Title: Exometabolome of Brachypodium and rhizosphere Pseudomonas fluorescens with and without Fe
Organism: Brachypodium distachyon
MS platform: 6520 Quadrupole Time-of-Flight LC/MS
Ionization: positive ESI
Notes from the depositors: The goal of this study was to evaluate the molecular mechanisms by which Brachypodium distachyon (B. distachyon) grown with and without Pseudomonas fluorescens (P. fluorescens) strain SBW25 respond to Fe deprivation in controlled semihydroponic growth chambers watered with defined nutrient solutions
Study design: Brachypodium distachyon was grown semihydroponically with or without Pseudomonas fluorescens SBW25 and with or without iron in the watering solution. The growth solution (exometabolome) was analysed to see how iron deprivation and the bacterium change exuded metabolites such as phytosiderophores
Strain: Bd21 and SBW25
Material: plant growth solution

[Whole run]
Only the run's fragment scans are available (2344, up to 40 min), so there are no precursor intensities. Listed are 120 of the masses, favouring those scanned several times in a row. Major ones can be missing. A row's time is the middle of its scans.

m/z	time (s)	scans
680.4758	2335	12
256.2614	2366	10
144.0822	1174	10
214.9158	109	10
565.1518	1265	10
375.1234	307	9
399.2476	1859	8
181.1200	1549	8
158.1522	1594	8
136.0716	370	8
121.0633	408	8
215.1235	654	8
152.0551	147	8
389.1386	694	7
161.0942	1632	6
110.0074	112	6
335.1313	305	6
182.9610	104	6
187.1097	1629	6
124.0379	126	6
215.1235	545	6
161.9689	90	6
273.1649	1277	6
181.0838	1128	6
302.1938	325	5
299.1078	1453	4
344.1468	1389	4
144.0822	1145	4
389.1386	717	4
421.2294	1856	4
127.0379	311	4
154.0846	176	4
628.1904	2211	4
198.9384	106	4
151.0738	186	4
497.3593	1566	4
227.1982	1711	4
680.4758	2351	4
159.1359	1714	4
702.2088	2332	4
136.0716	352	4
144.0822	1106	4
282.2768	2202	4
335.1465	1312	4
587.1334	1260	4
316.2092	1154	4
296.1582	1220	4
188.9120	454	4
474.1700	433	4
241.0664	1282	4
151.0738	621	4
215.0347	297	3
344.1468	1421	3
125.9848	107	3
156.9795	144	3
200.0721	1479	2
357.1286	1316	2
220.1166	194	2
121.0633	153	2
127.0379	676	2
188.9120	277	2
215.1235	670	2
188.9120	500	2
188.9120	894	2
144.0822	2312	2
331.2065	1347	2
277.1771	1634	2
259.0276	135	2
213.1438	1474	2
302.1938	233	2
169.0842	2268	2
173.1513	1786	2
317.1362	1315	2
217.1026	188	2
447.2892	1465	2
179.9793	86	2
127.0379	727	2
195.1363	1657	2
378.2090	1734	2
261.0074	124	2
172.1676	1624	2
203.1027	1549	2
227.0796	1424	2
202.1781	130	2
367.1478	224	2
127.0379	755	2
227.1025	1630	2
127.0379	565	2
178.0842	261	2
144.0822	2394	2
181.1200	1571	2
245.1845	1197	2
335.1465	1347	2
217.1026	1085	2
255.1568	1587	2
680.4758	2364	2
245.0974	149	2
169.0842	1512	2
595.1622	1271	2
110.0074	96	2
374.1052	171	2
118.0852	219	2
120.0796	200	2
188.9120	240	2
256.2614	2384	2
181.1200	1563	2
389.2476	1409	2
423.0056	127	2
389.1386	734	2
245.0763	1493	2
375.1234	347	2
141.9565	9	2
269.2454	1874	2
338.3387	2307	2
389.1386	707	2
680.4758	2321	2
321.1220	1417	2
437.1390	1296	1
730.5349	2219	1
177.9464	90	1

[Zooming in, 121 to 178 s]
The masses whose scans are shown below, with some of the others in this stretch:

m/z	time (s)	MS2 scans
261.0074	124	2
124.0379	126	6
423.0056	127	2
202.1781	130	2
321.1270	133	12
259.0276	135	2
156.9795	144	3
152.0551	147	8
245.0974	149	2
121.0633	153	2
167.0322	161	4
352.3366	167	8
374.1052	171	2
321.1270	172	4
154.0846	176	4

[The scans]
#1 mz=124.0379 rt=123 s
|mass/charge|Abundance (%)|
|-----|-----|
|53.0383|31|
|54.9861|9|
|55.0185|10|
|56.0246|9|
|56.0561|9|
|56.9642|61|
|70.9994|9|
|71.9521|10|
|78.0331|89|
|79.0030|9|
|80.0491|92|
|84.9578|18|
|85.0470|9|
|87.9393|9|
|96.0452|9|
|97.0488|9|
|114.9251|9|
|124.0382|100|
Tentatively nicotinic acid, O=C(O)c1cccnc1 (C6H5NO2, [M+H]+). (p = 0.61).
Peak assignments: m/z 124.0382 C6H6NO2+ (precursor); m/z 80.0491 C5H6N+; m/z 78.0331 C5H4N+; m/z 55.0185 C3H3O+; m/z 53.0383 C4H5+
Ranked candidates for C6H5NO2 [M+H]+: nicotinic acid, O=C(O)c1cccnc1 (61%); 1H-pyrrolo[1,2-c][1,3]oxazol-3-one, O=C1OCc2cccn21 (5%); other (34%)

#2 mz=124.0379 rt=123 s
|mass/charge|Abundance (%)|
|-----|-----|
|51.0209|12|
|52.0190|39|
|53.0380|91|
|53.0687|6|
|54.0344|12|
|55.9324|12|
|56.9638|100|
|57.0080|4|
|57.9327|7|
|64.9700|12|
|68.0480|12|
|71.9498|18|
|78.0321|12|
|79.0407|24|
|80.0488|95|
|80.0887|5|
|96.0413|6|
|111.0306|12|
The ion is C6H6NO2+. (p = 0.96).
Peak assignments: m/z 111.0306 C5H5NO2+•; m/z 80.0488 C5H6N+; m/z 79.0407 C5H5N+•; m/z 78.0321 C5H4N+; m/z 68.0480 C4H6N+; m/z 54.0344 C3H4N+; m/z 53.0380 C4H5+

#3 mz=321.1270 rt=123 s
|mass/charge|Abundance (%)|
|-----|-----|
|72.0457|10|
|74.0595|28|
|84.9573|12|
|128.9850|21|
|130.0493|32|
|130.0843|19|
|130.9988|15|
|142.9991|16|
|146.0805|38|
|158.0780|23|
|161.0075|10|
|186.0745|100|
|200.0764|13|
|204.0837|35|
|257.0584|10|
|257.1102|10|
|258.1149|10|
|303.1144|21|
Likely formula C12H20N2O8 ([M+H]+, ion C12H21N2O8+). (p = 0.81).
Peak assignments: m/z 303.1144 C12H19N2O7+; m/z 257.1102 C11H17N2O5+; m/z 204.0837 C8H14NO5+; m/z 200.0764 C8H12N2O4+•; m/z 186.0745 C8H12NO4+; m/z 161.0075 C5H5O6+; m/z 146.0805 C6H12NO3+; m/z 130.0843 C6H12NO2+; m/z 130.0493 C5H8NO3+; m/z 74.0595 C3H8NO+

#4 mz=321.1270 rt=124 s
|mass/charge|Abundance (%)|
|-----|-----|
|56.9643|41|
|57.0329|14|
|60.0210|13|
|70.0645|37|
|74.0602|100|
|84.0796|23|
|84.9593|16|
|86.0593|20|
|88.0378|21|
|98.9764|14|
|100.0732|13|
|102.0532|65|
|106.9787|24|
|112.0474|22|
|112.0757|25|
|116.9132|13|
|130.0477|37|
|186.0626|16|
Ion formula probably C12H21N2O8+. (p = 0.57).
Peak assignments: m/z 186.0626 C7H10N2O4+•; m/z 130.0477 C5H8NO3+; m/z 112.0757 C6H10NO+; m/z 102.0532 C4H8NO2+; m/z 88.0378 C3H6NO2+; m/z 86.0593 C4H8NO+; m/z 84.0796 C5H10N+; m/z 74.0602 C3H8NO+; m/z 70.0645 C4H8N+; m/z 57.0329 C3H5O+
Ranked candidates for C12H20N2O8 [M+H]+: Mugineic acid, O=C(O)C(O)CCNC(C(=O)O)C(O)CN1CCC1C(=O)O (38%); 3-epi-3-hydroxy-2'-deoxymugineic acid, O=C(O)C(O)CCNC(CCN1CC(O)C1C(=O)O)C(=O)O (5%); other (57%)

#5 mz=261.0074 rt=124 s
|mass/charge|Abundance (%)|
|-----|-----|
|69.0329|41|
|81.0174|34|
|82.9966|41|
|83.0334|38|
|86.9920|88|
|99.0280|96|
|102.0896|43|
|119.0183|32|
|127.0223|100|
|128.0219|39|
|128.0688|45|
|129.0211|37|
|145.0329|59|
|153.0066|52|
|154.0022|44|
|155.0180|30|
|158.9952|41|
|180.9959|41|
Ion formula probably C6H13O7S2+.

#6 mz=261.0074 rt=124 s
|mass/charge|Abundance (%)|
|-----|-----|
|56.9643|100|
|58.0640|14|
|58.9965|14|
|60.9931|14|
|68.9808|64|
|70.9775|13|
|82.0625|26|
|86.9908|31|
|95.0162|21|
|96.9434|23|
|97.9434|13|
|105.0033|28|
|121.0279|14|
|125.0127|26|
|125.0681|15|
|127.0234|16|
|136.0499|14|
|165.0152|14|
By mass alone: 58.0640 C3H8N+.

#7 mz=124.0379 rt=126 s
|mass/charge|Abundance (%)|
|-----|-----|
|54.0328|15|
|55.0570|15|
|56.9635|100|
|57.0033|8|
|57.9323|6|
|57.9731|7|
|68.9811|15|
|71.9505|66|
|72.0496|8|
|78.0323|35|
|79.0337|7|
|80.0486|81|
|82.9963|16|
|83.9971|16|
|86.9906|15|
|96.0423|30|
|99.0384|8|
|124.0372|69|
The ion is C6H6NO2+. A better scan would help confirm this. Much of the strong signal is not assigned to this ion.

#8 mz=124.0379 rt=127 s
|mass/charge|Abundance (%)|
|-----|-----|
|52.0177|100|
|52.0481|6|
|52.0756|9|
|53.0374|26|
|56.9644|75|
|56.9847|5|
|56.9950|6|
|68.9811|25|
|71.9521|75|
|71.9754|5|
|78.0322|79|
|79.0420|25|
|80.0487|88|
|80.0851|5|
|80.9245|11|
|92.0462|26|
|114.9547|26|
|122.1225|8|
Tentatively nicotinic acid, O=C(O)c1cccnc1 (C6H5NO2, [M+H]+). (p = 0.62).
Peak assignments: m/z 80.0487 C5H6N+; m/z 79.0420 C5H5N+•; m/z 78.0322 C5H4N+; m/z 53.0374 C4H5+; m/z 52.0177 C3H2N+
Ranked candidates for C6H5NO2 [M+H]+: nicotinic acid, O=C(O)c1cccnc1 (62%); Picolinic acid, O=C(O)c1ccccn1 (9%); Isonicotinic acid, O=C(O)c1ccncc1 (8%); other (21%)

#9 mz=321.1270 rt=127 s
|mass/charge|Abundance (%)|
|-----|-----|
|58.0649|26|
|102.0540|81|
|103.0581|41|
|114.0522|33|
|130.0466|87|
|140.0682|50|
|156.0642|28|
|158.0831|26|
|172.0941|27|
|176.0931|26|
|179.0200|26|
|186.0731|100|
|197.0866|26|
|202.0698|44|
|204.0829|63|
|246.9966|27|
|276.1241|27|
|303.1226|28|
Likely formula C12H20N2O8 ([M+H]+, ion C12H21N2O8+).

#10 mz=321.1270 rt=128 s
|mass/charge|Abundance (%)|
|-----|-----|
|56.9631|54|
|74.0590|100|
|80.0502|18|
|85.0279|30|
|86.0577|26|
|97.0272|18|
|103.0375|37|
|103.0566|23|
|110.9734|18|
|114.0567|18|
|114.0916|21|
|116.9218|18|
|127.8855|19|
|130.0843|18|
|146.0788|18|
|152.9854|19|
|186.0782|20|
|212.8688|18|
The ion is C12H21N2O8+. A better scan would help confirm this.

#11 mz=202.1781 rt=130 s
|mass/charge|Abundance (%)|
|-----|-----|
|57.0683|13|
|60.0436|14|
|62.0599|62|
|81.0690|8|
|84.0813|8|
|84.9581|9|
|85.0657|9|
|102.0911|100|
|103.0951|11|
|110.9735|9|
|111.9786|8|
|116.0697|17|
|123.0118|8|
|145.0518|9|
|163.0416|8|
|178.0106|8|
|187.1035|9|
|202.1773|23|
Likely formula C11H23NO2 ([M+H]+, ion C11H24NO2+). (p = 0.83).
Peak assignments: m/z 202.1773 C11H24NO2+ (precursor); m/z 116.0697 C5H10NO2+; m/z 102.0911 C5H12NO+; m/z 81.0690 C6H9+; m/z 62.0599 C2H8NO+; m/z 60.0436 C2H6NO+
Ranked candidates for C11H23NO2 [M+H]+: 4-Hydroxy-1-(2-hydroxyethyl)-2,2,6,6-tetramethylpiperidine, CC1(C)CC(O)CC(C)(C)N1CCO (43%); other (57%)

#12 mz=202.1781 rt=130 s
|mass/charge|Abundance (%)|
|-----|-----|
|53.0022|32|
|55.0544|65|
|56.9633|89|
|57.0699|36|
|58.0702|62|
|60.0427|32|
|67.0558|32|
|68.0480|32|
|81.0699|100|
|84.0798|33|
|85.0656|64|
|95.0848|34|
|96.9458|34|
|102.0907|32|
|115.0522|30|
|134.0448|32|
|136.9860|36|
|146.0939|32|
Ion formula probably C11H24NO2+. Much of the strong signal is not assigned to this ion.

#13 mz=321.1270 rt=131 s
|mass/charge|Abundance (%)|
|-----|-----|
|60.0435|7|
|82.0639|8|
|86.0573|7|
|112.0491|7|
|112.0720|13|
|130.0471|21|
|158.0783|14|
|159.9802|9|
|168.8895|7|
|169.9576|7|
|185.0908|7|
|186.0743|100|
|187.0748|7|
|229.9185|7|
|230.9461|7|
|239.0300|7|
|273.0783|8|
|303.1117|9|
Likely formula C12H20N2O8 ([M+H]+, ion C12H21N2O8+). (p = 0.82).
Peak assignments: m/z 186.0743 C8H12NO4+; m/z 185.0908 C8H13N2O3+; m/z 82.0639 C5H8N+; m/z 60.0435 C2H6NO+
Ranked candidates for C12H20N2O8 [M+H]+: Mugineic acid, O=C(O)C(O)CCNC(C(=O)O)C(O)CN1CCC1C(=O)O (38%); 3-epi-3-hydroxy-2'-deoxymugineic acid, O=C(O)C(O)CCNC(CCN1CC(O)C1C(=O)O)C(=O)O (19%); other (43%)

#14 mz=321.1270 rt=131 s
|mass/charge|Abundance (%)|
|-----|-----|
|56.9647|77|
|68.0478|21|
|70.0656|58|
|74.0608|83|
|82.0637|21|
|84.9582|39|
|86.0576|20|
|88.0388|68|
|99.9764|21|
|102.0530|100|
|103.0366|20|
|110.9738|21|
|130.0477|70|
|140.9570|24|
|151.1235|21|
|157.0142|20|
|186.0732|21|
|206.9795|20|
The ion is C12H21N2O8+. A better scan would help confirm this.

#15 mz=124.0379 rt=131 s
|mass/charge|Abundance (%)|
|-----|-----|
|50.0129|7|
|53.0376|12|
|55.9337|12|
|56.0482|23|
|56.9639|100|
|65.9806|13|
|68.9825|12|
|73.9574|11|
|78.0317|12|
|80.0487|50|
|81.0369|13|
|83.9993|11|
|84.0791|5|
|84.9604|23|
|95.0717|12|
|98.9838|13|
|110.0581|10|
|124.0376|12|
Ion formula probably C6H6NO2+. Much of the strong signal is not assigned to this ion.

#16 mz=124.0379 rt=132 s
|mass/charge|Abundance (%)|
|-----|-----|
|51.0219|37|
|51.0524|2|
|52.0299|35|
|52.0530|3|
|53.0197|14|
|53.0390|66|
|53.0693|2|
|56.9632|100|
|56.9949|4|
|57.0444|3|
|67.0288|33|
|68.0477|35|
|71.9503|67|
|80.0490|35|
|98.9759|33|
Likely formula C6H5NO2 ([M+H]+, ion C6H6NO2+). Much of the strong signal is not assigned to this ion.

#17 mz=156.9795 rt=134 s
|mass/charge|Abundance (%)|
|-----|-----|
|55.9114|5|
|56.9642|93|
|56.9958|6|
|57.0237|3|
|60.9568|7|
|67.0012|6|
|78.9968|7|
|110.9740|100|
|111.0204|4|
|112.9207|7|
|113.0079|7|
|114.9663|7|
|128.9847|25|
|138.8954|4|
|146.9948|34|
Ion formula probably C2H5O6S+. A better scan would help confirm this. Much of the strong signal is not assigned to this ion.

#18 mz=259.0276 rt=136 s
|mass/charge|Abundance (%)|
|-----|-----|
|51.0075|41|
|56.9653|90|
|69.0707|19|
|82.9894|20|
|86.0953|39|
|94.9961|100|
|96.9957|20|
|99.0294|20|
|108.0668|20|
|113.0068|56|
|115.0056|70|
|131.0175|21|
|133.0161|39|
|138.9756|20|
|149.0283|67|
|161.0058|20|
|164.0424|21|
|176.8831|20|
Unknown.

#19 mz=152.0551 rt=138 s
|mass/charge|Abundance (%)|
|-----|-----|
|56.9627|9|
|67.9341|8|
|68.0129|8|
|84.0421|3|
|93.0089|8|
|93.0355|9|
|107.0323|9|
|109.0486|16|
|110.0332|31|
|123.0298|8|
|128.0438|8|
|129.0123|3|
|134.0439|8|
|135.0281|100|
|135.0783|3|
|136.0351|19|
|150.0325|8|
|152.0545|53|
The ion is C5H6N5O+. A better scan would help confirm this. (p = 0.98).
Peak assignments: m/z 152.0545 C5H6N5O+ (precursor); m/z 135.0281 C5H3N4O+; m/z 123.0298 C4H3N4O+; m/z 110.0332 C4H4N3O+; m/z 68.0129 C3H2NO+

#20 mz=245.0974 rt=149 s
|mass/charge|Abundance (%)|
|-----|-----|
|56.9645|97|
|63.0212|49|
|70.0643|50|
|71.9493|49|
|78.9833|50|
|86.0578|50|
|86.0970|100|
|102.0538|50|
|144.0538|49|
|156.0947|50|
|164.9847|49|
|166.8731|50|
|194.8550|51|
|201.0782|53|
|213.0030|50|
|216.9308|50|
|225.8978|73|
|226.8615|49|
No annotation.

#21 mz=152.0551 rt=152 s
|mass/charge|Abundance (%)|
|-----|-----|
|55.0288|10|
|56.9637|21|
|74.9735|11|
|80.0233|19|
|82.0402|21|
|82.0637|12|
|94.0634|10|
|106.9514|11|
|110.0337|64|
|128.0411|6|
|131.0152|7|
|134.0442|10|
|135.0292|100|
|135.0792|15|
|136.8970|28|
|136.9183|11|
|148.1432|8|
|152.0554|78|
The ion is C5H6N5O+. (p = 1.00).
Peak assignments: m/z 152.0554 C5H6N5O+ (precursor); m/z 135.0292 C5H3N4O+; m/z 134.0442 C5H4N5+; m/z 110.0337 C4H4N3O+; m/z 82.0402 C3H4N3+; m/z 80.0233 C3H2N3+; m/z 55.0288 C2H3N2+

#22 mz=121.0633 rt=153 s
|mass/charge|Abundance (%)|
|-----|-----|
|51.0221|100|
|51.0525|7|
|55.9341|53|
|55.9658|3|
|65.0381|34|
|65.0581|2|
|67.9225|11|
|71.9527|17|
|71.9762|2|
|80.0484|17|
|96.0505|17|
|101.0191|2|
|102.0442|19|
Ion formula probably C8H9O+. A better scan would help confirm this. (p = 0.77).
Peak assignments: m/z 65.0381 C5H5+; m/z 51.0221 C4H3+

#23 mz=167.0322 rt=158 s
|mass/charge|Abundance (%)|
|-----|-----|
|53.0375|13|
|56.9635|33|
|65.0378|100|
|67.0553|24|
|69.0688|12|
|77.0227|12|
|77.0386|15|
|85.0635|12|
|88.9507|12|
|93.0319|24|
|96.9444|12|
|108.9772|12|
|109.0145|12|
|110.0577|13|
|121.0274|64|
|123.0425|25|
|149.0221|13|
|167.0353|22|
Likely formula C8H6O4 ([M+H]+, ion C8H7O4+). (p = 0.92).
Peak assignments: m/z 149.0221 C8H5O3+; m/z 123.0425 C7H7O2+; m/z 121.0274 C7H5O2+; m/z 93.0319 C6H5O+; m/z 77.0386 C6H5+; m/z 65.0378 C5H5+; m/z 53.0375 C4H5+
Ranked candidates for C8H6O4 [M+H]+: Benzoquinoneacetic acid, O=C1C=CC(=O)C(CC(=O)O)=C1 (7%); 6-hydroxy-4H-1,3-benzodioxin-2-one, O=C1OCc2cc(O)ccc2O1 (5%); other (88%)

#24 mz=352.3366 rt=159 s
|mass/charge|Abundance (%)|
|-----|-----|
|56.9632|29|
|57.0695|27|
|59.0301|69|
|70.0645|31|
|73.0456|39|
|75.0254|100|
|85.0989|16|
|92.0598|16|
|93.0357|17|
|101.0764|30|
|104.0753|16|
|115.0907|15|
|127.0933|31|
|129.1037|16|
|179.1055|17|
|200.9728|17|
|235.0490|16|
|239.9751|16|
By mass alone: 70.0645 C4H8N+, 57.0695 C4H9+. Often a marker: 70.0645 (proline immonium); isomers are possible.

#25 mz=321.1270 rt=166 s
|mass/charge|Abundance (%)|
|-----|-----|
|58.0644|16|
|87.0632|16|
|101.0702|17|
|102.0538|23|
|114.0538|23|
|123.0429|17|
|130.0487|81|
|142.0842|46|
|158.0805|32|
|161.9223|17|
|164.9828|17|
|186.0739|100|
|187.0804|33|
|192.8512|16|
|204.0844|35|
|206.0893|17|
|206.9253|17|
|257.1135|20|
Likely formula C12H20N2O8 ([M+H]+, ion C12H21N2O8+). (p = 0.98).
Peak assignments: m/z 204.0844 C8H14NO5+; m/z 186.0739 C8H12NO4+; m/z 158.0805 C7H12NO3+; m/z 142.0842 C7H12NO2+; m/z 130.0487 C5H8NO3+; m/z 123.0429 C7H7O2+; m/z 114.0538 C5H8NO2+; m/z 102.0538 C4H8NO2+; m/z 101.0702 C4H9N2O+; m/z 58.0644 C3H8N+
Ranked candidates for C12H20N2O8 [M+H]+: 3-epi-3-hydroxy-2'-deoxymugineic acid, O=C(O)C(O)CCNC(CCN1CC(O)C1C(=O)O)C(=O)O (11%); Mugineic acid, O=C(O)C(O)CCNC(C(=O)O)C(O)CN1CCC1C(=O)O (10%); other (79%)

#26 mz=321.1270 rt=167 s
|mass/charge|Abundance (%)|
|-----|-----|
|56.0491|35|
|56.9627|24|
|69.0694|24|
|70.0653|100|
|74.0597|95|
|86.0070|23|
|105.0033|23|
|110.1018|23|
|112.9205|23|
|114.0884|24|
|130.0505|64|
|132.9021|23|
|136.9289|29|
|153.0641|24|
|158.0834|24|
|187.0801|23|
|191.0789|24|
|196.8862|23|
Tentatively Mugineic acid, O=C(O)C(O)CCNC(C(=O)O)C(O)CN1CCC1C(=O)O (C12H20N2O8, [M+H]+). (p = 0.69).
Peak assignments: m/z 191.0789 C10H11N2O2+; m/z 158.0834 C10H10N2+•; m/z 153.0641 C7H9N2O2+; m/z 130.0505 C8H6N2+•; m/z 74.0597 C3H8NO+; m/z 70.0653 C4H8N+; m/z 69.0694 C5H9+; m/z 56.0491 C3H6N+
Ranked candidates for C12H20N2O8 [M+H]+: Mugineic acid, O=C(O)C(O)CCNC(C(=O)O)C(O)CN1CCC1C(=O)O (69%); other (31%)

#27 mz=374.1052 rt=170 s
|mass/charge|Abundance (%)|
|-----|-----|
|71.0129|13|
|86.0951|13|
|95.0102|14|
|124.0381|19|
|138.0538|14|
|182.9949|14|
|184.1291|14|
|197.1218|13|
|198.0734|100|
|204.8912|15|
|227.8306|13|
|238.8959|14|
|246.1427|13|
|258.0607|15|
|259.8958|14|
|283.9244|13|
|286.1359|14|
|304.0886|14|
Ion formula probably C15H20NO10+.

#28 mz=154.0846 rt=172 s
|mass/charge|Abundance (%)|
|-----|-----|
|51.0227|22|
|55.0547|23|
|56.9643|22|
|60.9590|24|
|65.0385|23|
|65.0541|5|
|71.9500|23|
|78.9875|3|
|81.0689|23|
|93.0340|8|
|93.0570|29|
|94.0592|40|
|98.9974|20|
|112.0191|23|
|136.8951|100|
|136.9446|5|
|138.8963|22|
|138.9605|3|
Ion formula probably C8H12NO2+. Much of the strong signal is not assigned to this ion.

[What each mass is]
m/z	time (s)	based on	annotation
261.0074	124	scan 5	tentatively C6H13O7S2+
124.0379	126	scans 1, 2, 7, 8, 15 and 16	tentatively nicotinic acid, C6H5NO2 [M+H]+
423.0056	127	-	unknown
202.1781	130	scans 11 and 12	probably C11H23NO2 [M+H]+
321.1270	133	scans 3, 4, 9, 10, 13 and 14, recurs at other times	probably C12H20N2O8 [M+H]+ (perhaps background, or a peak's tail)
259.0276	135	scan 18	unknown
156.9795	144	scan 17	tentatively C2H5O6S+ (the spectrum may be mixed)
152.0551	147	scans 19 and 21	probably C5H6N5O+
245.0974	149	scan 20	unknown
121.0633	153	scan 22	tentatively C8H9O+
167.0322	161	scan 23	probably C8H6O4 [M+H]+
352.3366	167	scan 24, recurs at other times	unknown (perhaps background, or a peak's tail)
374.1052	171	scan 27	tentatively C15H20NO10+
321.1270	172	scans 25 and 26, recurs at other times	tentatively Mugineic acid, C12H20N2O8 [M+H]+ (perhaps background, or a peak's tail)
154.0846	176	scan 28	tentatively C8H12NO2+ (the spectrum may be mixed)